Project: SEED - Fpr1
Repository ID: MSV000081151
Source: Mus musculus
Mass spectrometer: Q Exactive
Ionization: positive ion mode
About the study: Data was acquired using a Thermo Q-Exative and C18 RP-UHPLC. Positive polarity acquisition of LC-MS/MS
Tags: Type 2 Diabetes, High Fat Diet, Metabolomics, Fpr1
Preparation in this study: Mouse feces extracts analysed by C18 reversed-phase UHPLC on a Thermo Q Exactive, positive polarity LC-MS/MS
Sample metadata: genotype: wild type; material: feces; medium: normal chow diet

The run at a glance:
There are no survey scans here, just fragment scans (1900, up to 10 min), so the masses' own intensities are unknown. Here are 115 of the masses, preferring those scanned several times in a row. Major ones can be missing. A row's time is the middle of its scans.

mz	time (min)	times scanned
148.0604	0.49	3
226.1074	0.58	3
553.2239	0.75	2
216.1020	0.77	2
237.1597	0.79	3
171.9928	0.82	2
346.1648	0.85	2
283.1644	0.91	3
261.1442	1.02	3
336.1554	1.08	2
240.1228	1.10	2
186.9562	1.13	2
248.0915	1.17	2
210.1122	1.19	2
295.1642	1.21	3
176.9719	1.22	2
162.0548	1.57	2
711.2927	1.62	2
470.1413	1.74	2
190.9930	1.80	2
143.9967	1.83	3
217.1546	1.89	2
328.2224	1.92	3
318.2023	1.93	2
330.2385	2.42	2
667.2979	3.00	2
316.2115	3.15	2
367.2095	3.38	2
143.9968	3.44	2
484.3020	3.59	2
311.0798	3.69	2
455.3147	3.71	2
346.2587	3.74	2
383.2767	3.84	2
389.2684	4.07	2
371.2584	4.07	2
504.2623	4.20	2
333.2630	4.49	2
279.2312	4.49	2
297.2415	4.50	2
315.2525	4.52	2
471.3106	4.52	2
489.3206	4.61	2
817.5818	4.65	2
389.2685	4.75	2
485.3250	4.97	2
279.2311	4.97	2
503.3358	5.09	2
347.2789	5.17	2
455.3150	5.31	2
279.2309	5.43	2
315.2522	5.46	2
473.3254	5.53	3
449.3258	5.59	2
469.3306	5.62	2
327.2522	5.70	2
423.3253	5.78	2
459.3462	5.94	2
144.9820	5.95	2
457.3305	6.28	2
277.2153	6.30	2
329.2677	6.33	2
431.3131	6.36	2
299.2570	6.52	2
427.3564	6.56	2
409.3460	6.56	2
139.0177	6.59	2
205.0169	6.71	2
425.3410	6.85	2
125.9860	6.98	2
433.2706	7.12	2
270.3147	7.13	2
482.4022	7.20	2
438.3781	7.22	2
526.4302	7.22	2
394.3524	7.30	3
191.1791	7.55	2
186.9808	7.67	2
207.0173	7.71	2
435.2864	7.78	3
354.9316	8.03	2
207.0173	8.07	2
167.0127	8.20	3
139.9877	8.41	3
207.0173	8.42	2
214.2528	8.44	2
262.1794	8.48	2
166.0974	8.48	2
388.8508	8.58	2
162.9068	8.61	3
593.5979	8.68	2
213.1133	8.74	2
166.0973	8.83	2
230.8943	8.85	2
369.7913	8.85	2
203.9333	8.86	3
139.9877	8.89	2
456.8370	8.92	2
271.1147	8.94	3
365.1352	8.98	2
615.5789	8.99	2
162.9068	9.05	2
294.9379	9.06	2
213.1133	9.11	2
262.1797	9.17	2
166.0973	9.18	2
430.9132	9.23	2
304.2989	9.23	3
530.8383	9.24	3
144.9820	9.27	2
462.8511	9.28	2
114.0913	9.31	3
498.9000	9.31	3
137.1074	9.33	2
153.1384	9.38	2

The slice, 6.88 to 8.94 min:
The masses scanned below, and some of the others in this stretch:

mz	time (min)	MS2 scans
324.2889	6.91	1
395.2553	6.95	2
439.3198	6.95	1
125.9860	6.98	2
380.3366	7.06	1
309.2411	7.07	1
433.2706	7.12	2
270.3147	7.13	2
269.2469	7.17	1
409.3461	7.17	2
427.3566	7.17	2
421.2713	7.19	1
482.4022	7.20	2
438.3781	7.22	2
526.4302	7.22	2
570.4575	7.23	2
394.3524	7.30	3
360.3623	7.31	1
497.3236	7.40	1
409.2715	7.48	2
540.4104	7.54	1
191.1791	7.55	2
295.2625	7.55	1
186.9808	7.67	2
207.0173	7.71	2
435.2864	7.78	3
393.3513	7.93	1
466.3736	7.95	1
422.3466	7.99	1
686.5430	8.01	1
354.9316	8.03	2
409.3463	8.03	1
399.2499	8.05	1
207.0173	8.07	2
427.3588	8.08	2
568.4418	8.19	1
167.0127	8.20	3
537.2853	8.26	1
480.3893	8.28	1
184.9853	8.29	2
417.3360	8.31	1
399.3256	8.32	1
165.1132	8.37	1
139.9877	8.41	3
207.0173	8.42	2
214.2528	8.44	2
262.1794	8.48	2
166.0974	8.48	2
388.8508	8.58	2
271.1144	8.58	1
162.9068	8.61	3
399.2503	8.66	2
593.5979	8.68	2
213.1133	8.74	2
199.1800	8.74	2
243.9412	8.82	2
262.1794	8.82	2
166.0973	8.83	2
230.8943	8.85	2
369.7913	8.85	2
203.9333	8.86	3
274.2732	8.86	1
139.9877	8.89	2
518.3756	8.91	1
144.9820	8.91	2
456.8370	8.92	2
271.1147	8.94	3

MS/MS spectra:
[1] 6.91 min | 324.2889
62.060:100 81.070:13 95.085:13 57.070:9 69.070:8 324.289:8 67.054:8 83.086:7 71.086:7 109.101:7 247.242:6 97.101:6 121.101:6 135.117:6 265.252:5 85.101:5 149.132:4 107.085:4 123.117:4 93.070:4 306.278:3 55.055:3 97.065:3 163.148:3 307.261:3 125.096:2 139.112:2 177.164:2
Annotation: Peaks explained: 81.070 C6H9+, 62.060 C2H8NO+. [M+H]+ of NAE 18:2, C20H37NO2.

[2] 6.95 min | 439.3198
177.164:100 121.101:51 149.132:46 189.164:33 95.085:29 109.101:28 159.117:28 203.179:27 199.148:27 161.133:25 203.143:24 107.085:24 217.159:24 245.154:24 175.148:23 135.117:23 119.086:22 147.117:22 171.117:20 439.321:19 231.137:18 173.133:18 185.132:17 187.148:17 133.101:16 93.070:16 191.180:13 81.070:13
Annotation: Assigned ions: 177.164 C13H21+, 149.132 C11H17+, 121.101 C9H13+. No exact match. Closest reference: 3-Hydroxy-11-ursen-28,13-olide, CC1CCC23CCC4(C)C5(C)CCC6C(C)(C)C(O)CCC6(C)C5C=CC4(OC2=O)C3C1C ([M+H-H2O]+ 437.3414), shifted by +1.9793 (+O -CH2). 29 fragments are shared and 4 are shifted. Ion formula C29H43O3+. The scaffold is a hypothesis.

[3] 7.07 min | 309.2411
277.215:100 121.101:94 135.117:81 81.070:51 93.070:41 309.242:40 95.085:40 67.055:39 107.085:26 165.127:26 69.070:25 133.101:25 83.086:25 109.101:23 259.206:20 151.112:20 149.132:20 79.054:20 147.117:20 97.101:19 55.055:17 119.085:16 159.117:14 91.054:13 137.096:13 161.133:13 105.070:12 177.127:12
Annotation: Fragment formulas: 277.215 C18H29O2+, 135.117 C10H15+, 121.101 C9H13+, 81.070 C6H9+. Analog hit: FA 18:1;O methyl ester | [M+H-H2O]+ | delta +13.9793 | +O -H2. (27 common, 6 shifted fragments) Ion formula C19H33O3+. Likely change: CH2 oxidized to a carbonyl. The link is tentative.

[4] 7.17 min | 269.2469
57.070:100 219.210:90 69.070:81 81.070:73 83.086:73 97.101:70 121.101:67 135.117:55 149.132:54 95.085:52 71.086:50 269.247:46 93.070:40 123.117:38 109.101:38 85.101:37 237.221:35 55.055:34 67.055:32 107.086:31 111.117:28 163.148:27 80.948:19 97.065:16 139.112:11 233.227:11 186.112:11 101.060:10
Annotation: Peaks explained: 219.210 C16H27+, 57.070 C4H9+. Composition C17H33O2+; not identified further. Class: Fatty Acyls.
Possible structures for C17H34O3 [M+H-H2O]+ (probability): 7% methyl 7-hydroxyhexadecanoate, CCCCCCCCCC(O)CCCCCC(=O)OC; 7% methyl 10-hydroxyhexadecanoate, CCCCCCC(O)CCCCCCCCC(=O)OC; 6% methyl 8-hydroxyhexadecanoate, CCCCCCCCC(O)CCCCCCC(=O)OC; 5% methyl 6-hydroxyhexadecanoate, CCCCCCCCCCC(O)CCCCC(=O)OC; 3% methyl 9-hydroxyhexadecanoate, CCCCCCCC(O)CCCCCCCC(=O)OC; 72% something else

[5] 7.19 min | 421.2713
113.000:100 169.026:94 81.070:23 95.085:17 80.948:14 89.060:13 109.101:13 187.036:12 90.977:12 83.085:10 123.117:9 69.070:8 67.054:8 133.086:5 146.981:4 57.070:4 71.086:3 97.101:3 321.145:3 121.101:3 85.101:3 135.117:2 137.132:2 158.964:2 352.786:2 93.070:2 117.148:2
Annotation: Fragments with one fitting formula: 109.101 C8H13+, 95.085 C7H11+, 89.060 C4H9O2+, 83.085 C6H11+, 81.070 C6H9+. No confident formula. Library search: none.

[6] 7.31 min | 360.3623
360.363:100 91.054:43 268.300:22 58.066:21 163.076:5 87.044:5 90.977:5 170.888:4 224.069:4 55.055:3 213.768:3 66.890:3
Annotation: Assigned ions: 268.300 C18H38N+, 91.054 C7H7+, 58.066 C3H8N+, 55.055 C4H7+. Cetalkonium, CCCCCCCCCCCCCCCC[N+](C)(C)Cc1ccccc1 or a close isomer (C25H46N, [M]+).

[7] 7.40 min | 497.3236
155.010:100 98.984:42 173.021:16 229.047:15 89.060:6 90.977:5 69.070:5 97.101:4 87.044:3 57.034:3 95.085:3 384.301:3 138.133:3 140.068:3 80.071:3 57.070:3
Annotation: Peaks explained: 229.047 C6H14O7P+, 173.021 C3H10O6P+, 155.010 C3H8O5P+, 98.984 H4O4P+, 89.060 C4H9O2+, 69.070 C5H9+. [M+H]+ of LPG O-18:1, C24H49O8P.

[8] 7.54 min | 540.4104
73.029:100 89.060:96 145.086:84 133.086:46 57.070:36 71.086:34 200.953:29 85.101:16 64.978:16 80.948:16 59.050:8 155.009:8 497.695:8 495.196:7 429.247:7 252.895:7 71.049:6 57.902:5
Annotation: Assigned product ions: 89.060 C4H9O2+, 73.029 C3H5O2+. Ion formula probably C27H58NO9+.

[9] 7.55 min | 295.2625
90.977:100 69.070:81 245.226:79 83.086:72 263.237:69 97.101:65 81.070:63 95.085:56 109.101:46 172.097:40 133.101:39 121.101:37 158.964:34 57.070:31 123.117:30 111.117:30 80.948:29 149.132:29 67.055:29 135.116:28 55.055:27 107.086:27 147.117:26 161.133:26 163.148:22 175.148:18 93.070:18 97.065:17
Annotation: Losses from the precursor: CH4O to 263.237. Assigned ions: 245.226 C18H29+, 69.070 C5H9+. Composition C19H35O2+; not identified further.

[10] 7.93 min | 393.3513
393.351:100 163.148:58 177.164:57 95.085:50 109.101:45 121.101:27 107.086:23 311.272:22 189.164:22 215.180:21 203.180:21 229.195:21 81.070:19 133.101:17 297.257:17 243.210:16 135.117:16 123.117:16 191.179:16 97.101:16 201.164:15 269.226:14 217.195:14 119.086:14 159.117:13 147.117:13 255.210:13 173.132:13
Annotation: Composition C29H45+; not identified further.

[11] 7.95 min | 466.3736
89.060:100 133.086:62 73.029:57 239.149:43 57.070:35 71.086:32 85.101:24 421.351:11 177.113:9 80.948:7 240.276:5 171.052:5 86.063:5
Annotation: Assigned ions: 239.149 C10H23O6+, 73.029 C3H5O2+, 57.070 C4H9+. Ion C24H52NO7+, likely [M+NH4]+ of C24H48O7; structure open. Class: Carboxylic acids and derivatives.
Possible structures for C24H48O7 [M+NH4]+ (probability): 7% CCCCCCCCCCCCCC(=O)OCCOCCOCCOCCOCCO; 7% CCCCCCCCCCCCCOCCOCCOCCOCCOCCOC=O (in silico); 4% CCCCCCCCCCCCOCCOCCOCCOCCOCCOC(C)=O; 82% something else

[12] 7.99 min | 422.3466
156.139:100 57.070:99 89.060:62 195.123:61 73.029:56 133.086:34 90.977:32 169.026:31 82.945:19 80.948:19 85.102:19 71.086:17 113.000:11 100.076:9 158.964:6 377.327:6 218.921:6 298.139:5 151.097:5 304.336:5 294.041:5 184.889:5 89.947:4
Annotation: Assigned product ions: 195.123 C8H19O5+, 156.139 C9H18NO+, 57.070 C4H9+. Composition C22H48NO6+; not identified further. Class: Carboxylic acids and derivatives.

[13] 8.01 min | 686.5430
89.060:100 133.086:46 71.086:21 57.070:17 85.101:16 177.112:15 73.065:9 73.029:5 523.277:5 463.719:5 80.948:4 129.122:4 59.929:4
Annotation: Assigned ions: 133.086 C6H13O3+, 89.060 C4H9O2+, 71.086 C5H11+. [M+NH4]+ of C35H72O11; a weak lead is CCCCCCCCCCCCCCCOCCOCCOCCOCCOCCOCCOCCOCCOCCOCCO or something close to it. Class: Organooxygen compounds.
Possible structures for C35H72O11 [M+NH4]+ (probability): 40% CCCCCCCCCCCCCCCOCCOCCOCCOCCOCCOCCOCCOCCOCCOCCO; 60% something else

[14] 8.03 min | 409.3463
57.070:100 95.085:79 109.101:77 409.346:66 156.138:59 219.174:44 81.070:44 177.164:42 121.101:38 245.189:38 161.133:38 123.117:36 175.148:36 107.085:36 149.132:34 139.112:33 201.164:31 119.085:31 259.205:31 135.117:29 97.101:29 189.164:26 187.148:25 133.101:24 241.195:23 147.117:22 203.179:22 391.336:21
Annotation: Peaks explained: 109.101 C8H13+, 95.085 C7H11+, 57.070 C4H9+. Composition C29H45O+; not identified further.

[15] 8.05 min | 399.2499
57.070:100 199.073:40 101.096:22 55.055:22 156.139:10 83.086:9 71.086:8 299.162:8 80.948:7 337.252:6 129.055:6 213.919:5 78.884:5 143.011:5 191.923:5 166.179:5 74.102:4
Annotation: Peaks explained: 199.073 C6H16O5P+, 57.070 C4H9+. Tri(butoxyethyl)phosphate, CCCCOCCOP(=O)(OCCOCCCC)OCCOCCCC; C18H39O7P, [M+H]+. No standard was run. Class: Organic phosphoric acids and derivatives.
Possible structures for C18H39O7P [M+H]+ (probability): 92% Tri(butoxyethyl)phosphate, CCCCOCCOP(=O)(OCCOCCCC)OCCOCCCC; 8% something else

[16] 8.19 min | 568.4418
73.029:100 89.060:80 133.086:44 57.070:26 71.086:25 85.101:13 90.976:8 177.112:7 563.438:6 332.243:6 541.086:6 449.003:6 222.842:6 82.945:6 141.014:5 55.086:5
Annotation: Assigned ions: 133.086 C6H13O3+, 89.060 C4H9O2+, 85.101 C6H13+, 73.029 C3H5O2+, 71.086 C5H11+, 57.070 C4H9+. Ion C29H62NO9+, likely [M+NH4]+ of C29H58O9; structure open. Class: Carboxylic acids and derivatives.

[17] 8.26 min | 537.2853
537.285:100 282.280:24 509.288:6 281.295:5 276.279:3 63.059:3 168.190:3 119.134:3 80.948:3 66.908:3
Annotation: Ion formula probably C33H37N4O3+. A better scan would help confirm this.

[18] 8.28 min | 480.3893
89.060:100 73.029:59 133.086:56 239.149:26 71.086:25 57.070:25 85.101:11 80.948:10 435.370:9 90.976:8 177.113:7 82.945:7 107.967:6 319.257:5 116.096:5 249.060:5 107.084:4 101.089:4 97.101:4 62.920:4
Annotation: Fragments: 435.370 C24H51O6+, 239.149 C10H23O6+, 85.101 C6H13+, 73.029 C3H5O2+, 71.086 C5H11+, 57.070 C4H9+. Ion C25H54NO7+, likely [M+NH4]+ of C25H50O7; structure open.
Possible structures for C25H50O7 [M+NH4]+ (probability): 11% CCCCCCCCCCCCCCOCCOCCOCCOCCOCCOC=O (in silico); 5% CCCCCCCCCCCCCOCCOCCOCCOCCOCCOC(C)=O; 84% something else

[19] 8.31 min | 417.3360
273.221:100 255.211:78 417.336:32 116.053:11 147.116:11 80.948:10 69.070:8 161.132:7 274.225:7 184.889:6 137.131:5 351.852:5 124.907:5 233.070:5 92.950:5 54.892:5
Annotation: Likely Tigogenin, CC1CCC2(OC1)OC1CC3C4CCC5CC(O)CCC5(C)C4CCC3(C)C1C2C (C27H44O3, [M+H]+).
Possible structures for C27H44O3 [M+H]+ (probability): 81% Tigogenin, CC1CCC2(OC1)OC1CC3C4CCC5CC(O)CCC5(C)C4CCC3(C)C1C2C; 4% CC1CCC2(OC1)OC1CC3C4CCC5CCC(O)CC5(C)C4CCC3(C)C1C2C; 15% something else

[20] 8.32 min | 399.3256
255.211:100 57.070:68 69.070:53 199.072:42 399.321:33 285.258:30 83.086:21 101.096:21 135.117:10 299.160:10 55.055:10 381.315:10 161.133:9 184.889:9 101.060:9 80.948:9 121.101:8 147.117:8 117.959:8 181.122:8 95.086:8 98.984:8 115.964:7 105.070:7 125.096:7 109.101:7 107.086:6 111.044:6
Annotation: Peaks explained: 255.211 C19H27+, 69.070 C5H9+, 57.070 C4H9+. Composition C27H43O2+; not identified further.

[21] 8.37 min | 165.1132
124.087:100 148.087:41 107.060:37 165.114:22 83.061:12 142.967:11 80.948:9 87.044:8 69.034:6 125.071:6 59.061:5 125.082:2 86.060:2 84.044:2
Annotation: Assigned product ions: 148.087 C8H10N3+, 124.087 C6H10N3+, 107.060 C6H7N2+, 83.061 C4H7N2+. Composition C8H13N4+; not identified further.

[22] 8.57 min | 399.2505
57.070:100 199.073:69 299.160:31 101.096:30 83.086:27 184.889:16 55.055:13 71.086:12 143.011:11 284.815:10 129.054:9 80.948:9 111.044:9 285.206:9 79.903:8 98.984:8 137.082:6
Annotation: Assigned product ions: 299.160 C12H28O6P+, 199.073 C6H16O5P+, 57.070 C4H9+. Composition C18H40O7P+; not identified further. Class: Organic phosphoric acids and derivatives.

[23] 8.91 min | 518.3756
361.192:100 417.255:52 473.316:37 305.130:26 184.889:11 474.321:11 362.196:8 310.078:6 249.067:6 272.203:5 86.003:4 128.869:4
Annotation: Losses from the precursor: C2H7N to 473.316. Candidate ion formulas, none certain: C31H53NO3P+, score 0.14. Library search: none.

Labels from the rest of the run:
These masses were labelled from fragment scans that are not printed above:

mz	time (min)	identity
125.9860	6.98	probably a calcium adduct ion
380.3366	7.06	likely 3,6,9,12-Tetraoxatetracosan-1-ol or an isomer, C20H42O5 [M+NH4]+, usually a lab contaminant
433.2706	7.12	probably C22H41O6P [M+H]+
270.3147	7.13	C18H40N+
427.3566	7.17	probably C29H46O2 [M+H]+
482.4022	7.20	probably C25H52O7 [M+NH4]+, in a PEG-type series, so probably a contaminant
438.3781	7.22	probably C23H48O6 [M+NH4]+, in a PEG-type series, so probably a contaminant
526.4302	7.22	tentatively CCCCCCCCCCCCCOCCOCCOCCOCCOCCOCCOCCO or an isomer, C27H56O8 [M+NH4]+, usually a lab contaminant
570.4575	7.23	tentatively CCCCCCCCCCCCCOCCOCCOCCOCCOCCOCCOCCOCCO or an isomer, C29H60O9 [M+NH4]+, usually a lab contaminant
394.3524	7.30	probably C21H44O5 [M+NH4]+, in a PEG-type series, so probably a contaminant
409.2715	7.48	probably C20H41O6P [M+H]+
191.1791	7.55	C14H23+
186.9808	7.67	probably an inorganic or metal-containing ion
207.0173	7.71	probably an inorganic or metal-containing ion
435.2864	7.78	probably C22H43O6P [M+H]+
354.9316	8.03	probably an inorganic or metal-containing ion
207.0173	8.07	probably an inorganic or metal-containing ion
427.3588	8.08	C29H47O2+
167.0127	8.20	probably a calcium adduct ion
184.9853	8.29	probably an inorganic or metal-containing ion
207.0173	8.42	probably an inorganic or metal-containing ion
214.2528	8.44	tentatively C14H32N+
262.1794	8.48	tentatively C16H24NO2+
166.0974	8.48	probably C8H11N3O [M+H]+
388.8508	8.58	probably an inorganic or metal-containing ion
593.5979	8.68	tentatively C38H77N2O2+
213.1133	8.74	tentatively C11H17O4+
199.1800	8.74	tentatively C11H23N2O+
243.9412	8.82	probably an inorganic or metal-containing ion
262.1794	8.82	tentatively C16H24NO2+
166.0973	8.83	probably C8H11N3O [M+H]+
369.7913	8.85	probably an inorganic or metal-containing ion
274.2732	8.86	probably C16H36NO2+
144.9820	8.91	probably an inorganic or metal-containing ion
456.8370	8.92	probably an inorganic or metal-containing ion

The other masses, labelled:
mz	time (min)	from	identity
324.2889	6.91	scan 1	NAE 18:2, C20H37NO2 [M+H]+
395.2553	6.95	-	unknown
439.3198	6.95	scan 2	C29H43O3+
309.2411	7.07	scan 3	C19H33O3+
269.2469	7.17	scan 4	C17H33O2+
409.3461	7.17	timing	probably [M+H-H2O]+ of the molecule that gives 427.3566 (C29H46O2)
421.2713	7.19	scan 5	unknown
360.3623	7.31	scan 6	Cetalkonium or an isomer, C25H46N [M]+, usually a lab contaminant
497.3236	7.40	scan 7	LPG O-18:1, C24H49O8P [M+H]+
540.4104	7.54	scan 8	tentatively C27H58NO9+
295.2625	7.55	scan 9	C19H35O2+
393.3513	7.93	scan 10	C29H45+
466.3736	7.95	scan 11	probably C24H48O7 [M+NH4]+
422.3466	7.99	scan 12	C22H48NO6+
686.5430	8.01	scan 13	tentatively CCCCCCCCCCCCCCCOCCOCCOCCOCCOCCOCCOCCOCCOCCOCCO or an isomer, C35H72O11 [M+NH4]+, usually a lab contaminant
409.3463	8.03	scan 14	C29H45O+
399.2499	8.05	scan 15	Tri(butoxyethyl)phosphate, C18H39O7P [M+H]+, usually a lab contaminant
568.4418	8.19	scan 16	probably C29H58O9 [M+NH4]+
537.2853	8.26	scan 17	tentatively C33H37N4O3+
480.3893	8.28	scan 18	probably C25H50O7 [M+NH4]+
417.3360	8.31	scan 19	likely Tigogenin, C27H44O3 [M+H]+
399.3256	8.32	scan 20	C27H43O2+
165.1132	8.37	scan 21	C8H13N4+
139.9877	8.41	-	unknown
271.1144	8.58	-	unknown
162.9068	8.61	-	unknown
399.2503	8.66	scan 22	C18H40O7P+
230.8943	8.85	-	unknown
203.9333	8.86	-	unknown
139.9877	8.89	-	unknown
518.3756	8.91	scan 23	unknown
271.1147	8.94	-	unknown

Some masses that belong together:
- At 7.17 min, 2 masses probably come from one molecule, C29H46O2: 427.3566 [M+H]+ and 409.3461 [M+H-H2O]+.